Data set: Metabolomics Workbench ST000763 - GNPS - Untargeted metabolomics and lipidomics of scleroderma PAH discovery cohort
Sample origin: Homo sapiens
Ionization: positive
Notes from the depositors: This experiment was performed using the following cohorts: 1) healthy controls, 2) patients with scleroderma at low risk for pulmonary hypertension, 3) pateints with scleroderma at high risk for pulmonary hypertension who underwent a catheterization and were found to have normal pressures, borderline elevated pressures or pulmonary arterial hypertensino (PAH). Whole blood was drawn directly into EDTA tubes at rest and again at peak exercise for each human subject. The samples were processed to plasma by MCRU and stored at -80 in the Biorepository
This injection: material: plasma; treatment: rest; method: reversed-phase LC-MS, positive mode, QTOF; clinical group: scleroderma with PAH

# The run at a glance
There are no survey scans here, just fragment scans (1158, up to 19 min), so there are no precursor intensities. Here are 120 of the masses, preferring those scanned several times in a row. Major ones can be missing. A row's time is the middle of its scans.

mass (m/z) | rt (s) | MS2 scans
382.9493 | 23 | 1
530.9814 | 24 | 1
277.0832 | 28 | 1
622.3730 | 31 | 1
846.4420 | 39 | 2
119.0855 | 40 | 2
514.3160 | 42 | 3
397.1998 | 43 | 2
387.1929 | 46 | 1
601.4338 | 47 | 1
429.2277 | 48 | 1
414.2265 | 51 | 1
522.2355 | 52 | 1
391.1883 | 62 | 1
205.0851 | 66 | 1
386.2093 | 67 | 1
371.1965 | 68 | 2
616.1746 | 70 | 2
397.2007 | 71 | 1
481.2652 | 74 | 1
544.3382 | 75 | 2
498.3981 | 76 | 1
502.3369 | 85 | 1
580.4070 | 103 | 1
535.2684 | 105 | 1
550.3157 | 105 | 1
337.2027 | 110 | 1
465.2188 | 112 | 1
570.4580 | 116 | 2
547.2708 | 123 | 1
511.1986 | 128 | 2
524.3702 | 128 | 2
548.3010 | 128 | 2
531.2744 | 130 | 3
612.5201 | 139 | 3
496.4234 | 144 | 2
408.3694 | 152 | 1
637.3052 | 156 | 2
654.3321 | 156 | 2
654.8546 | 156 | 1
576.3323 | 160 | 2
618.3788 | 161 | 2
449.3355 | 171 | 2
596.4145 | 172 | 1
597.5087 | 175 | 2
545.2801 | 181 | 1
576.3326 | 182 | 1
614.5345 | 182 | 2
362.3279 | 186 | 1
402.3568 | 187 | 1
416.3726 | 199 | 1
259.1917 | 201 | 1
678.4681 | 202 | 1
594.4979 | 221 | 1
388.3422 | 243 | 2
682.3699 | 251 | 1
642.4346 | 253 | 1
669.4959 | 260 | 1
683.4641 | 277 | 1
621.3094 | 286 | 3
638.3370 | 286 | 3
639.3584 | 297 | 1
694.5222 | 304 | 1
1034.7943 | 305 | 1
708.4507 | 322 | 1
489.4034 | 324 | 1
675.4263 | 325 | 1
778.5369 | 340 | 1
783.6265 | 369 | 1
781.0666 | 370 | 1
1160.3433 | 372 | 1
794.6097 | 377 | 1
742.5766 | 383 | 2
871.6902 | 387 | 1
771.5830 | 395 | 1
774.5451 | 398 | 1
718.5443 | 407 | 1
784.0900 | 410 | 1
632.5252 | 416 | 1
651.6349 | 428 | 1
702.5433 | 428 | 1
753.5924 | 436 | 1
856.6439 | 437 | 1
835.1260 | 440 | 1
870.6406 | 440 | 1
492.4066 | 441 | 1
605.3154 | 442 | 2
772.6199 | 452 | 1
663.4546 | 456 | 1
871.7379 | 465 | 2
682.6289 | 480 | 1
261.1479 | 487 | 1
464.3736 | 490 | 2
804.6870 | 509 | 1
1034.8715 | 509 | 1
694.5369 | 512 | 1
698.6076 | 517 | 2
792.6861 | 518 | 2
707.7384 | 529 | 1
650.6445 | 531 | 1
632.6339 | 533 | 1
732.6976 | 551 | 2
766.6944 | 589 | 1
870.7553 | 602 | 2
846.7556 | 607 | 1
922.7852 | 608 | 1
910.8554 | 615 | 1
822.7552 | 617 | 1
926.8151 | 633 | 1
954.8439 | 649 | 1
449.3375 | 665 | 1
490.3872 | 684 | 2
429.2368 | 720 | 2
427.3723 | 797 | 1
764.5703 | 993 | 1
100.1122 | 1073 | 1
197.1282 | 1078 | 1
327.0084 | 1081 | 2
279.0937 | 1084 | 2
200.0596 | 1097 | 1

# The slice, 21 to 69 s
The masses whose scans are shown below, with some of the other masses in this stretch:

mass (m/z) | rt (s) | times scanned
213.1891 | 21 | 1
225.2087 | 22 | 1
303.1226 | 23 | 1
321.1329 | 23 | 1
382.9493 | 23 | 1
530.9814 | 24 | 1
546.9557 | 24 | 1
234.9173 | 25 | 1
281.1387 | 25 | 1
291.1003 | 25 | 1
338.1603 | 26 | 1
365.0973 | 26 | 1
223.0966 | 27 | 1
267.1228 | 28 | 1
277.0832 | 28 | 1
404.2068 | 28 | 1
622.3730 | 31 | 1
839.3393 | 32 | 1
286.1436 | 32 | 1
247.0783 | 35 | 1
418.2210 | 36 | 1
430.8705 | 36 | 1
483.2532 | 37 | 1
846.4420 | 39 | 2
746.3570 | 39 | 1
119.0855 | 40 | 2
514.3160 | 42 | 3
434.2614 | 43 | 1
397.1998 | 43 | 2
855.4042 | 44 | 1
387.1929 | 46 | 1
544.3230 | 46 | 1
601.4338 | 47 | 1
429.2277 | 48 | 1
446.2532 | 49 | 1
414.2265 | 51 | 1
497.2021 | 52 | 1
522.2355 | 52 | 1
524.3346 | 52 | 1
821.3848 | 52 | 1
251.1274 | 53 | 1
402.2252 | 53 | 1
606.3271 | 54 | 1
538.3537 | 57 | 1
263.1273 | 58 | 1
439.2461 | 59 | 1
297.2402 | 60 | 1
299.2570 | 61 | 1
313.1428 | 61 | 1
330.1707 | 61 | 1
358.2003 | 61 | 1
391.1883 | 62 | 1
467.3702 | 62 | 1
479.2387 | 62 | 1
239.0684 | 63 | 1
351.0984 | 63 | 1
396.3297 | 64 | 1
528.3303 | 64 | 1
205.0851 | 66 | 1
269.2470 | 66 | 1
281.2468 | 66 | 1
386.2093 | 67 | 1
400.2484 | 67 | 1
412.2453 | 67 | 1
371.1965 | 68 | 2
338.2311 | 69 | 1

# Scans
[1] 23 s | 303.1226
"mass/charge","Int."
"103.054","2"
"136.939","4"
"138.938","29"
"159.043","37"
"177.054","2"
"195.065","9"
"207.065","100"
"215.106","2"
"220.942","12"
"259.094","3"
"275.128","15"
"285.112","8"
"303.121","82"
Composition C17H19O5+; not identified further. Class: Isocoumarans.
Peak assignments: 303.121 C17H19O5+ (precursor) | 285.112 C17H17O4+ loss of H2O | 275.128 C16H19O4+ loss of CO | 207.065 C11H11O4+ loss of C6H8O | 195.065 C10H11O4+ | 159.043 C10H7O2+

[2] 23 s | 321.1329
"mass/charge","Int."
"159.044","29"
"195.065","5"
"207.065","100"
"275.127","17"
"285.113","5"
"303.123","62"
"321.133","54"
Neutral formula C17H20O6 ([M+H]+); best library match mycophenolic acid, SMILES COc1c(C)c2c(c(O)c1CC=C(C)CCC(=O)O)C(=O)OC2.
Peak assignments: 321.133 C17H21O6+ (precursor) | 303.123 C17H19O5+ loss of H2O | 285.113 C17H17O4+ loss of 2 H2O | 275.127 C16H19O4+ loss of CH2O2 | 207.065 C11H11O4+ from *Cc1c(O)c2c(c(C)c1OC)COC2=O | 195.065 C10H11O4+ from *c1c(O)c2c(c(C)c1OC)COC2=O | 159.044 C10H7O2+

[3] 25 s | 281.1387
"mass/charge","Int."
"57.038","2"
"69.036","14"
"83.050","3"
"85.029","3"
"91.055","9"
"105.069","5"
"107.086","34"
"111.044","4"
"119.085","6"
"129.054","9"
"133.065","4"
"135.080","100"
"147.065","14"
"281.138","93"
Composition C15H21O5+; not identified further.
Peak assignments: 281.138 C15H21O5+ (precursor) | 147.065 C6H11O4+ | 135.080 C9H11O+ | 133.065 C9H9O+ | 129.054 C6H9O3+ | 119.085 C9H11+ | 107.086 C8H11+ | 105.069 C8H9+ | 91.055 C7H7+

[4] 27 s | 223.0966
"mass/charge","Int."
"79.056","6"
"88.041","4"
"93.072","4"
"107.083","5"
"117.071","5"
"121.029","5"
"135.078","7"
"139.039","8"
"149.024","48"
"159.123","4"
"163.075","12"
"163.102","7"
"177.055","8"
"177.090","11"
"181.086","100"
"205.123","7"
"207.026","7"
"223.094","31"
Composition C12H15O4+; not identified further.
Peak assignments: 181.086 C10H13O3+ loss of C2H2O | 177.055 C10H9O3+ loss of C2H6O | 163.075 C10H11O2+ loss of C2H4O2 | 149.024 C8H5O3+ loss of C4H10O | 139.039 C7H7O3+ loss of C5H8O | 121.029 C7H5O2+ | 117.071 C9H9+

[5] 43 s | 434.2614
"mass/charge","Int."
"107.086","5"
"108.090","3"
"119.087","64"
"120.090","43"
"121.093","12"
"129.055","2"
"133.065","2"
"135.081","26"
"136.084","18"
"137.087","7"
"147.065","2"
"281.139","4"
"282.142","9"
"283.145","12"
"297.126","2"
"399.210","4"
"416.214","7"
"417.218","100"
Fragments with one fitting formula: 135.081 C9H11O+, 119.087 C9H11+, 107.086 C8H11+.

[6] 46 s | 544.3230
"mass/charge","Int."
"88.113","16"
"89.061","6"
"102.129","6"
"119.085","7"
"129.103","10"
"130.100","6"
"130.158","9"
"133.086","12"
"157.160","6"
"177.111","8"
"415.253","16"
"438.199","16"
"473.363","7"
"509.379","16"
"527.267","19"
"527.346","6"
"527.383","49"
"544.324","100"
Fragments with one fitting formula: 130.158 C8H20N+, 119.085 C9H11+, 102.129 C6H16N+, 89.061 C4H9O2+.

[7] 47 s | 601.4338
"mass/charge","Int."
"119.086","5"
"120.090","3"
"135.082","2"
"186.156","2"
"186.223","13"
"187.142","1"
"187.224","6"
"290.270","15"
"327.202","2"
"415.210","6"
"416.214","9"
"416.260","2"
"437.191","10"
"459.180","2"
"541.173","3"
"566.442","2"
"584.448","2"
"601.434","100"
Fragments with one fitting formula: 135.082 C9H11O+, 119.086 C9H11+.

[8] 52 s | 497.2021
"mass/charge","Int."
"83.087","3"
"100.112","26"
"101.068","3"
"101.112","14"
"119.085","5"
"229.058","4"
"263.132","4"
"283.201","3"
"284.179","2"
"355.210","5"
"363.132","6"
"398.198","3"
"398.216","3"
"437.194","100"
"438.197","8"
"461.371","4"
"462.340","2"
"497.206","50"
Fragments with one fitting formula: 119.085 C9H11+, 100.112 C6H14N+.

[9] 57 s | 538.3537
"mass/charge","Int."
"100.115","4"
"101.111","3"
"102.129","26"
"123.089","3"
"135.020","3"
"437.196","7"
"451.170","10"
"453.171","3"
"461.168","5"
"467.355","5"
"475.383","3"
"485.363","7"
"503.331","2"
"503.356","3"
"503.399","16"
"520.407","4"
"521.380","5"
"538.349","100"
Fragments with one fitting formula: 102.129 C6H16N+.

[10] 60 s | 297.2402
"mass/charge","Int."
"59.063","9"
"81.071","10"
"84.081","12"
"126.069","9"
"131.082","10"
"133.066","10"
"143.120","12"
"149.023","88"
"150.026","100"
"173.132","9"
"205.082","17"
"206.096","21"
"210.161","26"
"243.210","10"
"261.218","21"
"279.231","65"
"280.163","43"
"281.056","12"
Mass differences fit H2O to 279.231. Fragments with one fitting formula: 84.081 C5H10N+.

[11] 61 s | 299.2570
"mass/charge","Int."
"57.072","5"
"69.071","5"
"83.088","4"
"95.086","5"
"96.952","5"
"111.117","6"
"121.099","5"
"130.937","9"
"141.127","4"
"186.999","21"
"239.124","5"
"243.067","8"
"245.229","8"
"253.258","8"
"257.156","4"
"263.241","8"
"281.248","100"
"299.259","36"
Ion C18H35O3+, likely [M+H]+ of C18H34O3; structure open. A better scan would help confirm this.
Candidates, with the chance of each: 0.20 10-Oxooctadecanoic acid, CCCCCCCCC(=O)CCCCCCCCC(=O)O as [M+H]+ | 0.11 8-[3-(2-hydroxyoctyl)oxiran-2-yl]octanal, CCCCCCC(O)CC1OC1CCCCCCCC=O as [M+H]+ | 0.05 9-Oxooctadecanoic acid, CCCCCCCCCC(=O)CCCCCCCC(=O)O as [M+H]+ | 0.05 12-Oxooctadecanoic acid, CCCCCCC(=O)CCCCCCCCCCC(=O)O as [M+H]+ | 0.04 9,10-Dihydroxystearic acid, CCCCCCCCC(O)C(O)CCCCCCCC(=O)O as [M+H-H2O]+ | 0.55 something else
Peak assignments: 299.259 C18H35O3+ (precursor) | 281.248 C18H33O2+ loss of H2O | 111.117 C8H15+ | 95.086 C7H11+

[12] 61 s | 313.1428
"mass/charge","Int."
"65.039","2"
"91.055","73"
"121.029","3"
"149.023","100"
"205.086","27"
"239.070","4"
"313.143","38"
[M+H]+ of C19H20O4; probably Benzyl butyl phthalate, CCCCOC(=O)c1ccccc1C(=O)OCc1ccccc1 or a near isomer.
Candidates for C19H20O4 [M+H]+, with the chance of each: 0.45 Benzyl butyl phthalate, CCCCOC(=O)c1ccccc1C(=O)OCc1ccccc1 | 0.55 something else
Peak assignments: 313.143 C19H21O4+ (precursor) | 239.070 C15H11O3+ loss of C4H10O | 205.086 C12H13O3+ | 149.023 C8H5O3+ | 91.055 C7H7+

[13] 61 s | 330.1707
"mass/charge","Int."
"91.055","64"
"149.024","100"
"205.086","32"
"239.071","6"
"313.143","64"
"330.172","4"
[M+NH4]+ of C19H20O4: Benzyl butyl phthalate, CCCCOC(=O)c1ccccc1C(=O)OCc1ccccc1, or an isomer much like it. Class: Benzene and substituted derivatives.
Peak assignments: 330.172 C19H24NO4+ (precursor) | 313.143 C19H21O4+ loss of NH3 | 205.086 C12H13O3+ | 149.024 C8H5O3+ | 91.055 C7H7+

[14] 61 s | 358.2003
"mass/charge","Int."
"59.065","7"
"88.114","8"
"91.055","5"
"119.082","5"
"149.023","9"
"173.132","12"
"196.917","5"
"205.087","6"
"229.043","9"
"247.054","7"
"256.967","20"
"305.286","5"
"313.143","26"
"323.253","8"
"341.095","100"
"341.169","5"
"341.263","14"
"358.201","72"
Best ion formula, uncertain: C21H28NO4+. This spectrum alone may not be enough to confirm it.

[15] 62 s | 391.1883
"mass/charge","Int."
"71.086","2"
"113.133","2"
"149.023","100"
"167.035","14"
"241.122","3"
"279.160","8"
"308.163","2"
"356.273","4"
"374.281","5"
Best ion formula, uncertain: C23H28NaO4+. This ion alone may not settle the call.
Peak assignments: 279.160 C16H23O4+ | 167.035 C8H7O4+ | 149.023 C8H5O3+

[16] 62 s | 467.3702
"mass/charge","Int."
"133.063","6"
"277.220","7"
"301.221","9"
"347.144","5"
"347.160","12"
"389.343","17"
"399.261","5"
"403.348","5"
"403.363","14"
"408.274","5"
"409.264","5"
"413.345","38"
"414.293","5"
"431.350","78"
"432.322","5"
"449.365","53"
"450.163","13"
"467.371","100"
Best ion formula, uncertain: C28H51O5+. A better scan would help confirm this.
Peak assignments: 467.371 C28H51O5+ (precursor) | 449.365 C28H49O4+ loss of H2O | 431.350 C28H47O3+ loss of 2 H2O | 389.343 C26H45O2+ loss of C2H6O3

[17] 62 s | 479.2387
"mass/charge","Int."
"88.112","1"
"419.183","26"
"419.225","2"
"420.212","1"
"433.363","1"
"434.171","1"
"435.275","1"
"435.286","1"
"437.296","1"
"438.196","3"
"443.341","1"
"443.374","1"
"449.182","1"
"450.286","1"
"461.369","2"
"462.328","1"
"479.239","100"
Best ion formula, uncertain: C27H36NaO6+. A better scan would help confirm this.
Peak assignments: 479.239 C27H36NaO6+ (precursor) | 419.183 C24H28NaO5+ loss of C3H8O

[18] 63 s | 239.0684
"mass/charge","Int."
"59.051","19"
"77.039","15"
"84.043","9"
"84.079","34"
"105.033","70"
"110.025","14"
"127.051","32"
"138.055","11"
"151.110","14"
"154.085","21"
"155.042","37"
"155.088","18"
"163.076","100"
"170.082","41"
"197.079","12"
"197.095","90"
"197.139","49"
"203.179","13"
Mass differences fit C5H7NO3 to 110.025. Fragments with one fitting formula: 77.039 C6H5+.

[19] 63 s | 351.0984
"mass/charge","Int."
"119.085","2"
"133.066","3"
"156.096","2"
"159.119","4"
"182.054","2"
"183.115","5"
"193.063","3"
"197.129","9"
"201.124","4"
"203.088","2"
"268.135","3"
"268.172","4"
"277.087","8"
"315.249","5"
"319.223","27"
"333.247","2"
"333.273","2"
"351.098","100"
Elutes with scan 13, and together they fit one molecule, C19H20O4, as [M+NH4]+ there and [M+K]+ here. The ion is then C19H20KO4+.

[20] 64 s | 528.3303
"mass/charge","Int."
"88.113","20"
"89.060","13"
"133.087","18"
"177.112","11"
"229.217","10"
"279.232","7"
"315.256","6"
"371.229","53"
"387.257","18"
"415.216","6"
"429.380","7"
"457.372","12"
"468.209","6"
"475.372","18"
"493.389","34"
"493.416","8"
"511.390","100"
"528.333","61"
Fragments with one fitting formula: 133.087 C6H13O3+, 89.060 C4H9O2+. Possible markers: 133.087 (polyethylene glycol unit).

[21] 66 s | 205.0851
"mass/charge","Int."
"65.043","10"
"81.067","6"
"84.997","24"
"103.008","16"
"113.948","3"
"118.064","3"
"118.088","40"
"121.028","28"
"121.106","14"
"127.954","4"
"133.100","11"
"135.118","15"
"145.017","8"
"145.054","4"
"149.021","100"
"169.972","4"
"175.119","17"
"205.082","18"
Composition C12H13O3+; not identified further.

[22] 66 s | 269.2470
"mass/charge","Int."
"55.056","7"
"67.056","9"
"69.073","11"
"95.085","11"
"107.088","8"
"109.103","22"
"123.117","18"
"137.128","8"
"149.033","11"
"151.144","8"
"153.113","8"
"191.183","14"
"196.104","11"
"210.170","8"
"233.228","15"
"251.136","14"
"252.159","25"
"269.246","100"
Composition C17H33O2+; not identified further.

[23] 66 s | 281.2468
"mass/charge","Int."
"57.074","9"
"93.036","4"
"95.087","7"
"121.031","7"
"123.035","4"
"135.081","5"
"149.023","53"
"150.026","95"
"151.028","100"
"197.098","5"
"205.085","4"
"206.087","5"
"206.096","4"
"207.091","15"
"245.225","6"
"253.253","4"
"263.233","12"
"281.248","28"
Best ion formula, uncertain: C18H33O2+. A better scan would help confirm this. Much of the strong signal is not assigned to this ion.

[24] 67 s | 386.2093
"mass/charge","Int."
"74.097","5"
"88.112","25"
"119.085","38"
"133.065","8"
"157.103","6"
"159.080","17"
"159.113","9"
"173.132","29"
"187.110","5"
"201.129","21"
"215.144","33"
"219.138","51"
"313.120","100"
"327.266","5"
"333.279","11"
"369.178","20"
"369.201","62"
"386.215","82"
Fragments with one fitting formula: 173.132 C13H17+, 119.085 C9H11+, 88.112 C5H14N+.

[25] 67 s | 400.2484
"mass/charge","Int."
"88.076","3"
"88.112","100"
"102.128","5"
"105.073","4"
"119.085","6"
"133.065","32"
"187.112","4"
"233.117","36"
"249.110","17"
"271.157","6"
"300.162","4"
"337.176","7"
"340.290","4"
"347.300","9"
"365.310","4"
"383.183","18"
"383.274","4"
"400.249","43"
Tentative formulas, best first: C24H34NO4+, score 0.52. If right, neutral C24H33NO4, [M+H]+. If C24H34NO4+: peaks explained: 300.162 C18H22NO3+, 233.117 C14H17O3+, 133.065 C9H9O+, 119.085 C9H11+, 102.128 C6H16N+, 88.112 C5H14N+.

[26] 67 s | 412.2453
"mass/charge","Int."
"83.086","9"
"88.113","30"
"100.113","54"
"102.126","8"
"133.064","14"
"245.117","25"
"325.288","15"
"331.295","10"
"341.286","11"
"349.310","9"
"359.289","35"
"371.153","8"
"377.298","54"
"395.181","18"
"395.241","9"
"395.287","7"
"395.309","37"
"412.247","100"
Fragments with one fitting formula: 88.113 C5H14N+, 83.086 C6H11+.

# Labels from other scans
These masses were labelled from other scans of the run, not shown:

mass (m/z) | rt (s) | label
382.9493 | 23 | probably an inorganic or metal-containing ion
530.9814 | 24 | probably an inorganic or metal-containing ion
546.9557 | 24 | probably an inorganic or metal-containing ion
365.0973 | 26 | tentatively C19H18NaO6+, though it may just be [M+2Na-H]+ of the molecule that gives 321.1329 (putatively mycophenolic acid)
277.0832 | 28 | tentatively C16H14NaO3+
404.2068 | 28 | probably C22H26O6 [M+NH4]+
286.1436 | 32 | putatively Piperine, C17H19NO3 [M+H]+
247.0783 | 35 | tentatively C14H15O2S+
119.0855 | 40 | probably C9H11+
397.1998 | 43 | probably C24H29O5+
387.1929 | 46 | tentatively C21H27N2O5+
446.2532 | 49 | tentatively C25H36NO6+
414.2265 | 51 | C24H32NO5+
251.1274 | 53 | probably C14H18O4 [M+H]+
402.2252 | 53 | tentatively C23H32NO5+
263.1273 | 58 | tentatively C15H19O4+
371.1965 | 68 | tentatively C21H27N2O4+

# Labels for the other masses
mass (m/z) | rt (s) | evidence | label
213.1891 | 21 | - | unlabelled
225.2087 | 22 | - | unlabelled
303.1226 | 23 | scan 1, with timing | probably [M+H-H2O]+ of the molecule that gives 321.1329 (putatively mycophenolic acid)
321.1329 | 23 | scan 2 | putatively mycophenolic acid, C17H20O6 [M+H]+
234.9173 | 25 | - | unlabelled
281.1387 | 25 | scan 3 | C15H21O5+
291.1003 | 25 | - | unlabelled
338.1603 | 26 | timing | probably [M+NH4]+ of the molecule that gives 321.1329 (putatively mycophenolic acid)
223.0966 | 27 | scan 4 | C12H15O4+
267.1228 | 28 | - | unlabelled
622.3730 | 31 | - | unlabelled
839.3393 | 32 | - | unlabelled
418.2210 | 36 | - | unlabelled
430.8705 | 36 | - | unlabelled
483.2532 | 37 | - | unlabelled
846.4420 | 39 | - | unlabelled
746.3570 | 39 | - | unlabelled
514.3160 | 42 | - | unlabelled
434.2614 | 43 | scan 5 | unlabelled
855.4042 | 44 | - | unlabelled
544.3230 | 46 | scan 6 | unlabelled
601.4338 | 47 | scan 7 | unlabelled
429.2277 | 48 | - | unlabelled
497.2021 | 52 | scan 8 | unlabelled
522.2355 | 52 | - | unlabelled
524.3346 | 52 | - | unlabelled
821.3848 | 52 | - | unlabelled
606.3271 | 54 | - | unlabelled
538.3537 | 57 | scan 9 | unlabelled
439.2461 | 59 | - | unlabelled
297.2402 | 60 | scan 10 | unlabelled
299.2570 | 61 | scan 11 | probably C18H34O3 [M+H]+
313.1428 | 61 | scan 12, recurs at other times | likely Benzyl butyl phthalate or an isomer, C19H20O4 [M+H]+, usually a lab contaminant (perhaps background, or a peak's tail)
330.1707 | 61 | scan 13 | Benzyl butyl phthalate or an isomer, C19H20O4 [M+NH4]+, usually a lab contaminant
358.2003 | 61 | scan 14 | tentatively C21H28NO4+
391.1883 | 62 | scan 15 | tentatively C23H28NaO4+
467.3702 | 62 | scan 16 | tentatively C28H51O5+
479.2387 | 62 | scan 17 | tentatively C27H36NaO6+
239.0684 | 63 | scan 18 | unlabelled
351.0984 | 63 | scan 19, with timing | probably [M+K]+ of the molecule that gives 330.1707 (Benzyl butyl phthalate or an isomer), usually a lab contaminant
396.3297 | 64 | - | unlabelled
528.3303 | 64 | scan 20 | unlabelled
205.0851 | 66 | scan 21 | probably C12H13O3+
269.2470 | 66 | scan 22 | probably C17H33O2+
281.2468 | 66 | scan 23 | tentatively C18H33O2+ (the spectrum may be mixed)
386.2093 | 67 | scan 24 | unlabelled
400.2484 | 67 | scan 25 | unlabelled
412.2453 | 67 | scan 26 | unlabelled
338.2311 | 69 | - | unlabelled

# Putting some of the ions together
- At 23 s, 3 masses probably come from one molecule, putatively mycophenolic acid (C17H20O6): 321.1329 [M+H]+, 338.1603 [M+NH4]+ and 303.1226 [M+H-H2O]+.
- At 61 s, 2 masses probably come from one molecule, Benzyl butyl phthalate or an isomer (C19H20O4), usually a lab contaminant: 330.1707 [M+NH4]+ and 351.0984 [M+K]+.